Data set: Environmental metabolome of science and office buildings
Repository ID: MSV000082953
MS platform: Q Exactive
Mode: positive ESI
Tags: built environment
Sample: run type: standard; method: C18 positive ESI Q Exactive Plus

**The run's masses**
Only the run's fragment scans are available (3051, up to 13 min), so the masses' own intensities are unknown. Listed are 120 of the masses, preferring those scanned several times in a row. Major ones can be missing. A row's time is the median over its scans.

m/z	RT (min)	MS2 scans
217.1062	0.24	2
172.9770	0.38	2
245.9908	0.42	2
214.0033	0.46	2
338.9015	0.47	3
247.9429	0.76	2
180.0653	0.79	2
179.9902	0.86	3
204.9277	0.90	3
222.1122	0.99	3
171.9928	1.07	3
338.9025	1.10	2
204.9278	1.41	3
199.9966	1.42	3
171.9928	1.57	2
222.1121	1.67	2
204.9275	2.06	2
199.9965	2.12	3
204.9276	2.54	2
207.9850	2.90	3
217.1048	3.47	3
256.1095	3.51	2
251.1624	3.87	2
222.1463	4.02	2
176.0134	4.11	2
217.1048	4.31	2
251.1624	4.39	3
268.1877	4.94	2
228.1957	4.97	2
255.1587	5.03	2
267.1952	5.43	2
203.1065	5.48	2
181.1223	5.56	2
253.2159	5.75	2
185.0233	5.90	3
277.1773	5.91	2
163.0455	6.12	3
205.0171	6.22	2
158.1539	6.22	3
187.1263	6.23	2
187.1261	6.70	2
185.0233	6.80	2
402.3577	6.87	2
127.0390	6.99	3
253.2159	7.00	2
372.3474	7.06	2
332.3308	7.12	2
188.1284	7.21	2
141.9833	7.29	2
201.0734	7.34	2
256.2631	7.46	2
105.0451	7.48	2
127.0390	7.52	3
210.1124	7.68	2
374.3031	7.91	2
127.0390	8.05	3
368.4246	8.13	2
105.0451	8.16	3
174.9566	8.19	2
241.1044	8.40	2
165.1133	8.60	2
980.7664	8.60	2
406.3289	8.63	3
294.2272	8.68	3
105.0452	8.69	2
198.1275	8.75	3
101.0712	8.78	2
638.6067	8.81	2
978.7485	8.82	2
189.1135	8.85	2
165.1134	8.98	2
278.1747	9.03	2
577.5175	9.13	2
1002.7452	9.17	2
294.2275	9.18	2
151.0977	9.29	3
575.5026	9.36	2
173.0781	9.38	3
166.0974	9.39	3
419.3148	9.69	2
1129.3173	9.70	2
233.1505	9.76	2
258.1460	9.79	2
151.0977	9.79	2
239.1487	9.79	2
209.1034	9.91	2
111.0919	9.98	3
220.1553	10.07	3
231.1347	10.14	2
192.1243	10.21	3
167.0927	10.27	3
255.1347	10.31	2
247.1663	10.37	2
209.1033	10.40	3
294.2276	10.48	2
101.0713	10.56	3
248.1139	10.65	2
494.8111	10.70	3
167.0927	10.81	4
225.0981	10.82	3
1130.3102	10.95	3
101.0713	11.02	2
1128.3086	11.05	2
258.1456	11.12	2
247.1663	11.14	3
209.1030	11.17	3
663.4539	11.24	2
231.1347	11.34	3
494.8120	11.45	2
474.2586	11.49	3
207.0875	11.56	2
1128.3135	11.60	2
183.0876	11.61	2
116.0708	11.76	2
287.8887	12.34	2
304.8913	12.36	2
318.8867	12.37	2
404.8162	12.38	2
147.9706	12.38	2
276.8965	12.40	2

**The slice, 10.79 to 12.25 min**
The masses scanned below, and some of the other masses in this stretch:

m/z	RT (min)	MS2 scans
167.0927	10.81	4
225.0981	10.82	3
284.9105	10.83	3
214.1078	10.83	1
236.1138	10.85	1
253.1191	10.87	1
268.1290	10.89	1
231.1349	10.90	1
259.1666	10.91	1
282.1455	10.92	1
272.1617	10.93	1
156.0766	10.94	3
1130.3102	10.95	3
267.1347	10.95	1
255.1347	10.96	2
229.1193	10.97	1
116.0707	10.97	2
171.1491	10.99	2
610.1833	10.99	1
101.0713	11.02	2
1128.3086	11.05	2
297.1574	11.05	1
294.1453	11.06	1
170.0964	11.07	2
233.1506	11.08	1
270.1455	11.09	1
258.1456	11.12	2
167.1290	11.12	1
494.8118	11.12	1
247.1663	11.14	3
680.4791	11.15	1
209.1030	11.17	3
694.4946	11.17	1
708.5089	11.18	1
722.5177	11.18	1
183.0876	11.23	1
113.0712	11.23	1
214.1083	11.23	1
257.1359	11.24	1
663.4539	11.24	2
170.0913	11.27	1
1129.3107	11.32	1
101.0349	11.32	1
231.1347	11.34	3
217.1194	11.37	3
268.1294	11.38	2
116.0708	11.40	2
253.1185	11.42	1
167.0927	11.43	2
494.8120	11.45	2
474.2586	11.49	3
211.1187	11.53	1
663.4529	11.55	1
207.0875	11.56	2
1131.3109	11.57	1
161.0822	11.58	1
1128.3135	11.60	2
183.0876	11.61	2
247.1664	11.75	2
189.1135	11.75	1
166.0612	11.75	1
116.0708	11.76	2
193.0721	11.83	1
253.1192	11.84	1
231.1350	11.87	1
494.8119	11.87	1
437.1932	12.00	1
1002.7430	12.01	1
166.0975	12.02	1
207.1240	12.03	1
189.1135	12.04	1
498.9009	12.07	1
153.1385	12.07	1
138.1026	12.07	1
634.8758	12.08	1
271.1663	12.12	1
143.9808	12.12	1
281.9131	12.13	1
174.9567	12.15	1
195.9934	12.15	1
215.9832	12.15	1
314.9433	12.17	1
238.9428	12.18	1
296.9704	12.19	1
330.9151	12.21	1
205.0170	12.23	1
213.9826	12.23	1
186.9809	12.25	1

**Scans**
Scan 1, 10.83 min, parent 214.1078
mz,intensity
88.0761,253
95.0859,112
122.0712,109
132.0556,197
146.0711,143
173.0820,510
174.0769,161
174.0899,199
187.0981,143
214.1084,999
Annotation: Tentative composition C11H12N5+. This spectrum alone may not be enough to confirm it. (p = 0.70).
Annotated peaks: 122.0712 C6H8N3+ (C5H4N2 lost); 132.0556 C7H6N3+ (C4H6N2 lost); 146.0711 C8H8N3+ (C3H4N2 lost); 173.0820 C9H9N4+ (C2H3N lost); 174.0769 C8H8N5+ (C3H4 lost); 174.0899 C9H10N4+•; 187.0981 C10H11N4+ (HCN lost); 214.1084 C11H12N5+ precursor

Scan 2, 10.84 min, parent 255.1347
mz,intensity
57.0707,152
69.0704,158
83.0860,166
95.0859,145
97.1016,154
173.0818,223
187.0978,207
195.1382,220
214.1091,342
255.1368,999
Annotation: Low-mass fragments fit 97.1016 C7H13+, 95.0859 C7H11+, 83.0860 C6H11+, 69.0704 C5H9+.

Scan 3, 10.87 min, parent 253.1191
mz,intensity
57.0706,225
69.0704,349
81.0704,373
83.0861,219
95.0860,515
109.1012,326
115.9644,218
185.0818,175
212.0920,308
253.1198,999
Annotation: Low-mass fragments fit 109.1012 C8H13+, 95.0860 C7H11+, 83.0861 C6H11+, 81.0704 C6H9+, 69.0704 C5H9+.

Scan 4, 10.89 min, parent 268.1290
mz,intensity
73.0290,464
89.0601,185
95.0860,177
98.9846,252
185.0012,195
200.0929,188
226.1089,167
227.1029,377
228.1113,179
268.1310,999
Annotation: Low-mass fragments fit 95.0860 C7H11+, 89.0601 C4H9O2+, 73.0290 C3H5O2+.

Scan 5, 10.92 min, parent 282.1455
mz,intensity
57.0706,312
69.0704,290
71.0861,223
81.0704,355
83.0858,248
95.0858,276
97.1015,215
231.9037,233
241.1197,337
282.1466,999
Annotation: Low-mass fragments fit 97.1015 C7H13+, 95.0858 C7H11+, 83.0858 C6H11+, 81.0704 C6H9+, 71.0861 C5H11+, 69.0704 C5H9+, 57.0706 C4H9+.

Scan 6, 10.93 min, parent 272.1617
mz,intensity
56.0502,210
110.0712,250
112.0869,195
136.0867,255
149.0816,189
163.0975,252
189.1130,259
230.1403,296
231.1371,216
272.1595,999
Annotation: Low-mass fragments fit 136.0867 C7H10N3+, 112.0869 C5H10N3+, 110.0712 C5H8N3+.

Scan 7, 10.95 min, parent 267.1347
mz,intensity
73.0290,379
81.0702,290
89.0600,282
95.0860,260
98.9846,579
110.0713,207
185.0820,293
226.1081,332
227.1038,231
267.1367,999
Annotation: Low-mass fragments fit 110.0713 C5H8N3+, 95.0860 C7H11+, 89.0600 C4H9O2+, 81.0702 C6H9+, 73.0290 C3H5O2+.

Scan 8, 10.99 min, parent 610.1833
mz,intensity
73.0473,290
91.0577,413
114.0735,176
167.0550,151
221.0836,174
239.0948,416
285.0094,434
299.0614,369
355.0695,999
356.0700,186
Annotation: Reads as siloxane background ion. (p = 0.95)

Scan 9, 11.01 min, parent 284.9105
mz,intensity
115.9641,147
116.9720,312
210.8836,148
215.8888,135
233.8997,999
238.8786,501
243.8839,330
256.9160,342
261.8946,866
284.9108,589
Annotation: Reads as inorganic or metal-containing ion. A better scan would help confirm this. (p = 0.78)

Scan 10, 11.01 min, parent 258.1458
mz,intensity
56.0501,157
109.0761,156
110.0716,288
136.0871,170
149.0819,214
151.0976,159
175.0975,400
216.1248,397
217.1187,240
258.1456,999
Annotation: Tentative composition C12H16N7+. This ion alone may not settle the call. (p = 0.80).
Annotated peaks: 56.0501 C3H6N+; 109.0761 C6H9N2+; 110.0716 C5H8N3+; 136.0871 C7H10N3+; 149.0819 C7H9N4+; 151.0976 C7H11N4+; 175.0975 C9H11N4+ (C3H5N3 lost); 216.1248 C11H14N5+ (CH2N2 lost); 258.1456 C12H16N7+ precursor

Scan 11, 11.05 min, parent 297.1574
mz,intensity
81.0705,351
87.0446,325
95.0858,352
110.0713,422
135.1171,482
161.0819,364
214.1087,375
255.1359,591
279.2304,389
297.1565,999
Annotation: Low-mass fragments fit 135.1171 C10H15+, 110.0713 C5H8N3+, 95.0858 C7H11+, 87.0446 C4H7O2+, 81.0705 C6H9+.

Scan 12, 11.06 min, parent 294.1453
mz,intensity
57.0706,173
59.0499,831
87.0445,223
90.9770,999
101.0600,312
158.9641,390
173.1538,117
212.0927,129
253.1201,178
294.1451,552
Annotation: Low-mass fragments fit 173.1538 C10H21O2+, 101.0600 C5H9O2+, 87.0445 C4H7O2+, 59.0499 C3H7O+, 57.0706 C4H9+.

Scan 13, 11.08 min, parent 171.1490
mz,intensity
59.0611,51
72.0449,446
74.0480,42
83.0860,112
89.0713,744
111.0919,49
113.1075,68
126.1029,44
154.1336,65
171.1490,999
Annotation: [M+H]+ of C9H18N2O; best candidate, uncertain: 3-Cyclohexyl-1,1-dimethylurea, CN(C)C(=O)NC1CCCCC1. (p = 0.65).
Annotated peaks: 59.0611 C2H7N2+; 72.0449 C3H6NO+ (C6H13N lost); 83.0860 C6H11+ (C3H8N2O lost); 89.0713 C3H9N2O+ (C6H10 lost); 111.0919 C6H11N2+ (C3H8O lost); 113.1075 C6H13N2+ (C3H6O lost); 171.1490 C9H19N2O+ precursor
Possible structures for C9H18N2O [M+H]+ (probability): 3-Cyclohexyl-1,1-dimethylurea, CN(C)C(=O)NC1CCCCC1: 65%; something else: 35%

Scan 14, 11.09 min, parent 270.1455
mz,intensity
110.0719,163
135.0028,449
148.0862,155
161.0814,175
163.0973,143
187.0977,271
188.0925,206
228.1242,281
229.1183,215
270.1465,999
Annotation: Low-mass fragments fit 161.0814 C7H13O4+.

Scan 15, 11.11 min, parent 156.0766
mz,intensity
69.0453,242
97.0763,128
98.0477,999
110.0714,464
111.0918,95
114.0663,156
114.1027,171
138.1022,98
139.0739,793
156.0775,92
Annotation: Likely histidine, NC(Cc1c[nH]cn1)C(=O)O (C6H9N3O2, [M+H]+). (p = 0.76).
Annotated peaks: 69.0453 C3H5N2+ (C3H5NO2 lost); 97.0763 C5H9N2+ (CHNO2 lost); 110.0714 C5H8N3+ histidine immonium; 114.0663 C4H8N3O+ (C2H2O lost); 139.0739 C6H9N3O+•; 156.0775 C6H10N3O2+ precursor
Possible structures for C6H9N3O2 [M+H]+ (probability): histidine, NC(Cc1c[nH]cn1)C(=O)O: 76%; something else: 24%

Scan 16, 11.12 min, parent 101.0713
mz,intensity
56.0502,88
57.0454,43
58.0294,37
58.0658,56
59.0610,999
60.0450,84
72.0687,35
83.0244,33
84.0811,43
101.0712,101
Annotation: Likely formula C4H8N2O ([M+H]+, ion C4H9N2O+). (p = 0.81).
Annotated peaks: 56.0502 C3H6N+ (CH3NO lost); 57.0454 C2H5N2+ (C2H4O lost); 58.0658 C3H8N+ (HNCO lost); 59.0610 C2H7N2+ (C2H2O lost); 60.0450 C2H6NO+ (C2H3N lost); 101.0712 C4H9N2O+ precursor

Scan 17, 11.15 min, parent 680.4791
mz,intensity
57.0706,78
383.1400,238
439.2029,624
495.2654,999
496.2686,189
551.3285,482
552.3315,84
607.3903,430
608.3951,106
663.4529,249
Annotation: Likely Tris(2,4-di-tert-butylphenyl)phosphate, CC(C)(C)c1ccc(OP(=O)(Oc2ccc(C(C)(C)C)cc2C(C)(C)C)Oc2ccc(C(C)(C)C)cc2C(C)(C)C)c(C(C)(C)C)c1 (C42H63O4P, [M+NH4]+). (p = 0.86). Likely class: Organic phosphoric acids and derivatives.
Annotated peaks: 57.0706 C4H9+; 383.1400 C22H24O4P+; 439.2029 C26H32O4P+; 495.2654 C30H40O4P+; 551.3285 C34H48O4P+; 607.3903 C38H56O4P+ (C4H11N lost); 663.4529 C42H64O4P+ (NH3 lost)
Possible structures for C42H63O4P [M+NH4]+ (probability): Tris(2,4-di-tert-butylphenyl)phosphate, CC(C)(C)c1ccc(OP(=O)(Oc2ccc(C(C)(C)C)cc2C(C)(C)C)Oc2ccc(C(C)(C)C)cc2C(C)(C)C)c(C(C)(C)C)c1: 86%; something else: 14%

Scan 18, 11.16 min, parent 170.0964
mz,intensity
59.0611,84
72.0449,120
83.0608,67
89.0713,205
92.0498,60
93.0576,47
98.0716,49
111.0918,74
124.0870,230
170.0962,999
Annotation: Tentative composition C12H12N+.

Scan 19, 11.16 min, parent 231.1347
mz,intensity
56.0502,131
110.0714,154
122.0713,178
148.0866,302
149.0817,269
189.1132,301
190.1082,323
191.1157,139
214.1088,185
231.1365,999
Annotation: Tentative composition C11H15N6+. This ion alone may not settle the call. (p = 0.83).
Annotated peaks: 56.0502 C3H6N+; 110.0714 C5H8N3+; 122.0713 C6H8N3+; 148.0866 C8H10N3+ (C3H5N3 lost); 149.0817 C7H9N4+ (C4H6N2 lost); 189.1132 C10H13N4+ (CH2N2 lost); 190.1082 C9H12N5+ (C2H3N lost); 214.1088 C11H12N5+ (NH3 lost); 231.1365 C11H15N6+ precursor

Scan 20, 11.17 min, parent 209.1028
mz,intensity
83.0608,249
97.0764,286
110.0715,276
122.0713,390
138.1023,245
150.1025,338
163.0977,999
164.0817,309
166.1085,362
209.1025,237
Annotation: Tentative composition C9H13N4O2+. (p = 0.78).
Annotated peaks: 83.0608 C4H7N2+; 97.0764 C5H9N2+; 110.0715 C5H8N3+ (C4H5NO2 lost); 122.0713 C6H8N3+ (C3H5NO2 lost); 138.1023 C7H12N3+ (C2HNO2 lost); 150.1025 C8H12N3+ (CHNO2 lost); 163.0977 C8H11N4+ (CH2O2 lost); 164.0817 C8H10N3O+ (CH3NO lost); 209.1025 C9H13N4O2+ precursor

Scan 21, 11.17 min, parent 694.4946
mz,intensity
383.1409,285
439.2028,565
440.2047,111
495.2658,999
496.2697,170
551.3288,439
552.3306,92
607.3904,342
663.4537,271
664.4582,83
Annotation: Losses from the precursor: CH5N to 663.4537. Ranked ion formulas (unconfirmed): C43H69NO4P+ 0.18.

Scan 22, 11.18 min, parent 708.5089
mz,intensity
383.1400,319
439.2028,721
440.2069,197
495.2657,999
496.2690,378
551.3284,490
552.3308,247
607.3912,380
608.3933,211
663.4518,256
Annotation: Losses from the precursor: C2H7N to 663.4518. Ranked ion formulas (unconfirmed): C46H66N3O3+ 0.10.

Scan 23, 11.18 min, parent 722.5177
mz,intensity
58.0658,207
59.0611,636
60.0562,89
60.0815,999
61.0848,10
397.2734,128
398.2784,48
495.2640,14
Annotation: Low-mass fragments fit 60.0815 C3H10N+, 59.0611 C2H7N2+, 58.0658 C3H8N+.

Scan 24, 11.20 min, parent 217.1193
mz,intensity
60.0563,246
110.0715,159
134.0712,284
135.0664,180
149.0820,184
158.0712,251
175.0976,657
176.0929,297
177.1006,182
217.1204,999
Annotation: Tentative composition C10H13N6+. (p = 0.81).
Annotated peaks: 110.0715 C5H8N3+; 134.0712 C7H8N3+ (C3H5N3 lost); 135.0664 C6H7N4+ (C4H6N2 lost); 149.0820 C7H9N4+ (C3H4N2 lost); 158.0712 C9H8N3+ (CH5N3 lost); 175.0976 C9H11N4+ (CH2N2 lost); 176.0929 C8H10N5+ (C2H3N lost); 217.1204 C10H13N6+ precursor

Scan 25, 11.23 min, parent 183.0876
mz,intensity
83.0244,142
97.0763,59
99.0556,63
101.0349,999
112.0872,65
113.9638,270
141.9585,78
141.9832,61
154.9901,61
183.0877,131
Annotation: Tentative composition C7H11N4O2+. (p = 0.56).
Annotated peaks: 83.0244 C3H3N2O+; 97.0763 C5H9N2+ (C2H2N2O2 lost); 99.0556 C4H7N2O+ (C3H4N2O lost); 101.0349 C3H5N2O2+ (C4H6N2 lost); 112.0872 C5H10N3+ (C2HNO2 lost); 183.0877 C7H11N4O2+ precursor

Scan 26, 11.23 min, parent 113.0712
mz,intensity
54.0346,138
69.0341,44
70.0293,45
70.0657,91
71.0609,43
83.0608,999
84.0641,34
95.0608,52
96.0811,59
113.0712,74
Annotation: Likely formula C5H8N2O ([M+H]+, ion C5H9N2O+). (p = 0.76).
Annotated peaks: 54.0346 C3H4N+ (C2H5NO lost); 69.0341 C4H5O+ (CH4N2 lost); 70.0293 C3H4NO+ (C2H5N lost); 70.0657 C4H8N+ (HNCO lost); 71.0609 C3H7N2+ (C2H2O lost); 83.0608 C4H7N2+ (CH2O lost); 95.0608 C5H7N2+ (H2O lost); 113.0712 C5H9N2O+ precursor

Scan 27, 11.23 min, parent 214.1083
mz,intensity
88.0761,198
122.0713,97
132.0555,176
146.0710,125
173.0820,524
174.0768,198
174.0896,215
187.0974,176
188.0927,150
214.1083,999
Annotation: Tentative composition C11H12N5+. This spectrum alone may not be enough to confirm it. (p = 0.83).
Annotated peaks: 122.0713 C6H8N3+ (C5H4N2 lost); 132.0555 C7H6N3+ (C4H6N2 lost); 146.0710 C8H8N3+ (C3H4N2 lost); 173.0820 C9H9N4+ (C2H3N lost); 174.0896 C9H10N4+•; 187.0974 C10H11N4+ (HCN lost); 188.0927 C9H10N5+ (C2H2 lost); 214.1083 C11H12N5+ precursor

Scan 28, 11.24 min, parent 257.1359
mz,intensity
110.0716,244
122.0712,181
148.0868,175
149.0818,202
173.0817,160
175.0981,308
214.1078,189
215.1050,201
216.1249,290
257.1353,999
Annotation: Low-mass fragments fit 148.0868 C8H10N3+, 122.0712 C6H8N3+, 110.0716 C5H8N3+.

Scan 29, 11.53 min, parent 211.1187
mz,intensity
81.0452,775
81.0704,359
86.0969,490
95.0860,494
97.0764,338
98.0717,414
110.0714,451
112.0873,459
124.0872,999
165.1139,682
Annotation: Tentative composition C9H15N4O2+. (p = 0.75).
Annotated peaks: 81.0452 C4H5N2+; 81.0704 C6H9+; 86.0969 C5H12N+; 95.0860 C7H11+; 97.0764 C5H9N2+; 98.0717 C4H8N3+; 110.0714 C5H8N3+; 112.0873 C5H10N3+ (C4H5NO2 lost); 124.0872 C6H10N3+ (C3H5NO2 lost); 165.1139 C8H13N4+ (CH2O2 lost)

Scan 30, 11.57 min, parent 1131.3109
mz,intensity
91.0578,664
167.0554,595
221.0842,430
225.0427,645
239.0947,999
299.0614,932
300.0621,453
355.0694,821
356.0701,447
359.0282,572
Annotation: Unknown.

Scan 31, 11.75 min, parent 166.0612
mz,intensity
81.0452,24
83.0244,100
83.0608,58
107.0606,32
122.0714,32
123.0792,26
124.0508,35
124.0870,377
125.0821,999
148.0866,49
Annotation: Low-mass fragments fit 83.0608 C4H7N2+, 83.0244 C3H3N2O+.

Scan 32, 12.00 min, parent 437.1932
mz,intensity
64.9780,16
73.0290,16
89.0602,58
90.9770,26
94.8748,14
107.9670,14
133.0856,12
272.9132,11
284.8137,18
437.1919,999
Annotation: Low-mass fragments fit 89.0602 C4H9O2+, 73.0290 C3H5O2+.

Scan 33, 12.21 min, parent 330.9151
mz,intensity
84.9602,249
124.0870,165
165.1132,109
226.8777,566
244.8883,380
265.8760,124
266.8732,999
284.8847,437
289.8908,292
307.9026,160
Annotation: Reads as inorganic or metal-containing ion. (p = 0.80)

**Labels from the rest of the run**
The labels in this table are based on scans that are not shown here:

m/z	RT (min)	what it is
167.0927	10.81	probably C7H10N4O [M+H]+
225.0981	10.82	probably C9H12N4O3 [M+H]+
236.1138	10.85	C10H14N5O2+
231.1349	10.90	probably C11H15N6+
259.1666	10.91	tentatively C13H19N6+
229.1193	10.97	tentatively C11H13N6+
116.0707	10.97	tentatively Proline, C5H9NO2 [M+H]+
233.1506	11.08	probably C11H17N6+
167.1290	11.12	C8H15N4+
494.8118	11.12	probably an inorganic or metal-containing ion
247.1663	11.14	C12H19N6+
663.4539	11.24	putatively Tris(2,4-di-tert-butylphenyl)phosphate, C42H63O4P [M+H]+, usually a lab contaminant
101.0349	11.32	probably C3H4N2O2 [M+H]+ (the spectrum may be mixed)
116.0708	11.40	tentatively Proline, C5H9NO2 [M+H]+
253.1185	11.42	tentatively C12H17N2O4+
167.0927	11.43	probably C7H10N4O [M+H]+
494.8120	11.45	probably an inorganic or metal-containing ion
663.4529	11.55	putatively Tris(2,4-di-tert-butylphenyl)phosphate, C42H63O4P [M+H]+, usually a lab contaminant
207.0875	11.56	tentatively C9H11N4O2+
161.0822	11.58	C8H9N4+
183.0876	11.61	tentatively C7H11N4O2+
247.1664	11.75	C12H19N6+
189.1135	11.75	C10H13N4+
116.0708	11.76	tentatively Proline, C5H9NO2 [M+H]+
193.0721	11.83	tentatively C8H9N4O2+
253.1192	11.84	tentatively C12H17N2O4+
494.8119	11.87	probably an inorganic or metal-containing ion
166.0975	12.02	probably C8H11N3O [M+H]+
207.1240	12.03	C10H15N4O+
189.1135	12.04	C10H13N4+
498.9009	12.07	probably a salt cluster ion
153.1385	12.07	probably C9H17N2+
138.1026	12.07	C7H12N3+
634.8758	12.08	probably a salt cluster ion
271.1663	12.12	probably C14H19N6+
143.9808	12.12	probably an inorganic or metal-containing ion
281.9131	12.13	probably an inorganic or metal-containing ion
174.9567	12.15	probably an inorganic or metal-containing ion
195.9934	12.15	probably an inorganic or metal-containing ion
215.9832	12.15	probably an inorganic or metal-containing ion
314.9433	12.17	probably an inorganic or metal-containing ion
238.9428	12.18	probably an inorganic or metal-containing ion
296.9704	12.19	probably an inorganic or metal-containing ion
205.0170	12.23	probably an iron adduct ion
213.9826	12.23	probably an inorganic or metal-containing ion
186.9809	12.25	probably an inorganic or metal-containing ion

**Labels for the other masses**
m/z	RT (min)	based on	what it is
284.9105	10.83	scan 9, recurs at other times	probably an inorganic or metal-containing ion (perhaps background, or a peak's tail)
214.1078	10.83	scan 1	tentatively C11H12N5+
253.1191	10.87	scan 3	unknown
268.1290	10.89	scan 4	unknown
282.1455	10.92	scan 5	unknown
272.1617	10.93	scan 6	unknown
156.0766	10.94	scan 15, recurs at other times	likely histidine, C6H9N3O2 [M+H]+ (perhaps background, or a peak's tail)
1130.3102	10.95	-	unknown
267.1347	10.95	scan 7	unknown
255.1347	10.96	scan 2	unknown
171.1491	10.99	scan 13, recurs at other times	tentatively 3-Cyclohexyl-1,1-dimethylurea, C9H18N2O [M+H]+ (perhaps background, or a peak's tail)
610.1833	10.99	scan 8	probably a siloxane background ion
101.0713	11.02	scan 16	probably C4H8N2O [M+H]+
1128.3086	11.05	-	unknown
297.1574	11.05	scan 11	unknown
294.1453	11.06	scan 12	unknown
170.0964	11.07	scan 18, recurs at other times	tentatively C12H12N+ (perhaps background, or a peak's tail)
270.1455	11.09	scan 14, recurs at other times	unknown (perhaps background, or a peak's tail)
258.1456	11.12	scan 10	tentatively C12H16N7+
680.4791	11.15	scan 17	likely Tris(2,4-di-tert-butylphenyl)phosphate, C42H63O4P [M+NH4]+, usually a lab contaminant
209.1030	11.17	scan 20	tentatively C9H13N4O2+
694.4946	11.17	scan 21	unknown
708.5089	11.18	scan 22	unknown
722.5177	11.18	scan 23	unknown
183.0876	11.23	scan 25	tentatively C7H11N4O2+
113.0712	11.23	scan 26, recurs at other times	probably C5H8N2O [M+H]+ (perhaps background, or a peak's tail)
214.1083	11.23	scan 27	tentatively C11H12N5+
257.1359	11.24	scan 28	unknown
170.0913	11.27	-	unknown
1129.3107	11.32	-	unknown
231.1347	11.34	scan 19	tentatively C11H15N6+
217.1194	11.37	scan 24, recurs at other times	tentatively C10H13N6+ (perhaps background, or a peak's tail)
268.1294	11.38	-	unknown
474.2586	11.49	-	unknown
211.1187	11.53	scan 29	tentatively C9H15N4O2+
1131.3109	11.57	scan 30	unknown
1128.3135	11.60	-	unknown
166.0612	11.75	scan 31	unknown
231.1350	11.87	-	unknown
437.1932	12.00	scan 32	unknown
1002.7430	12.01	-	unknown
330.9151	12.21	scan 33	probably an inorganic or metal-containing ion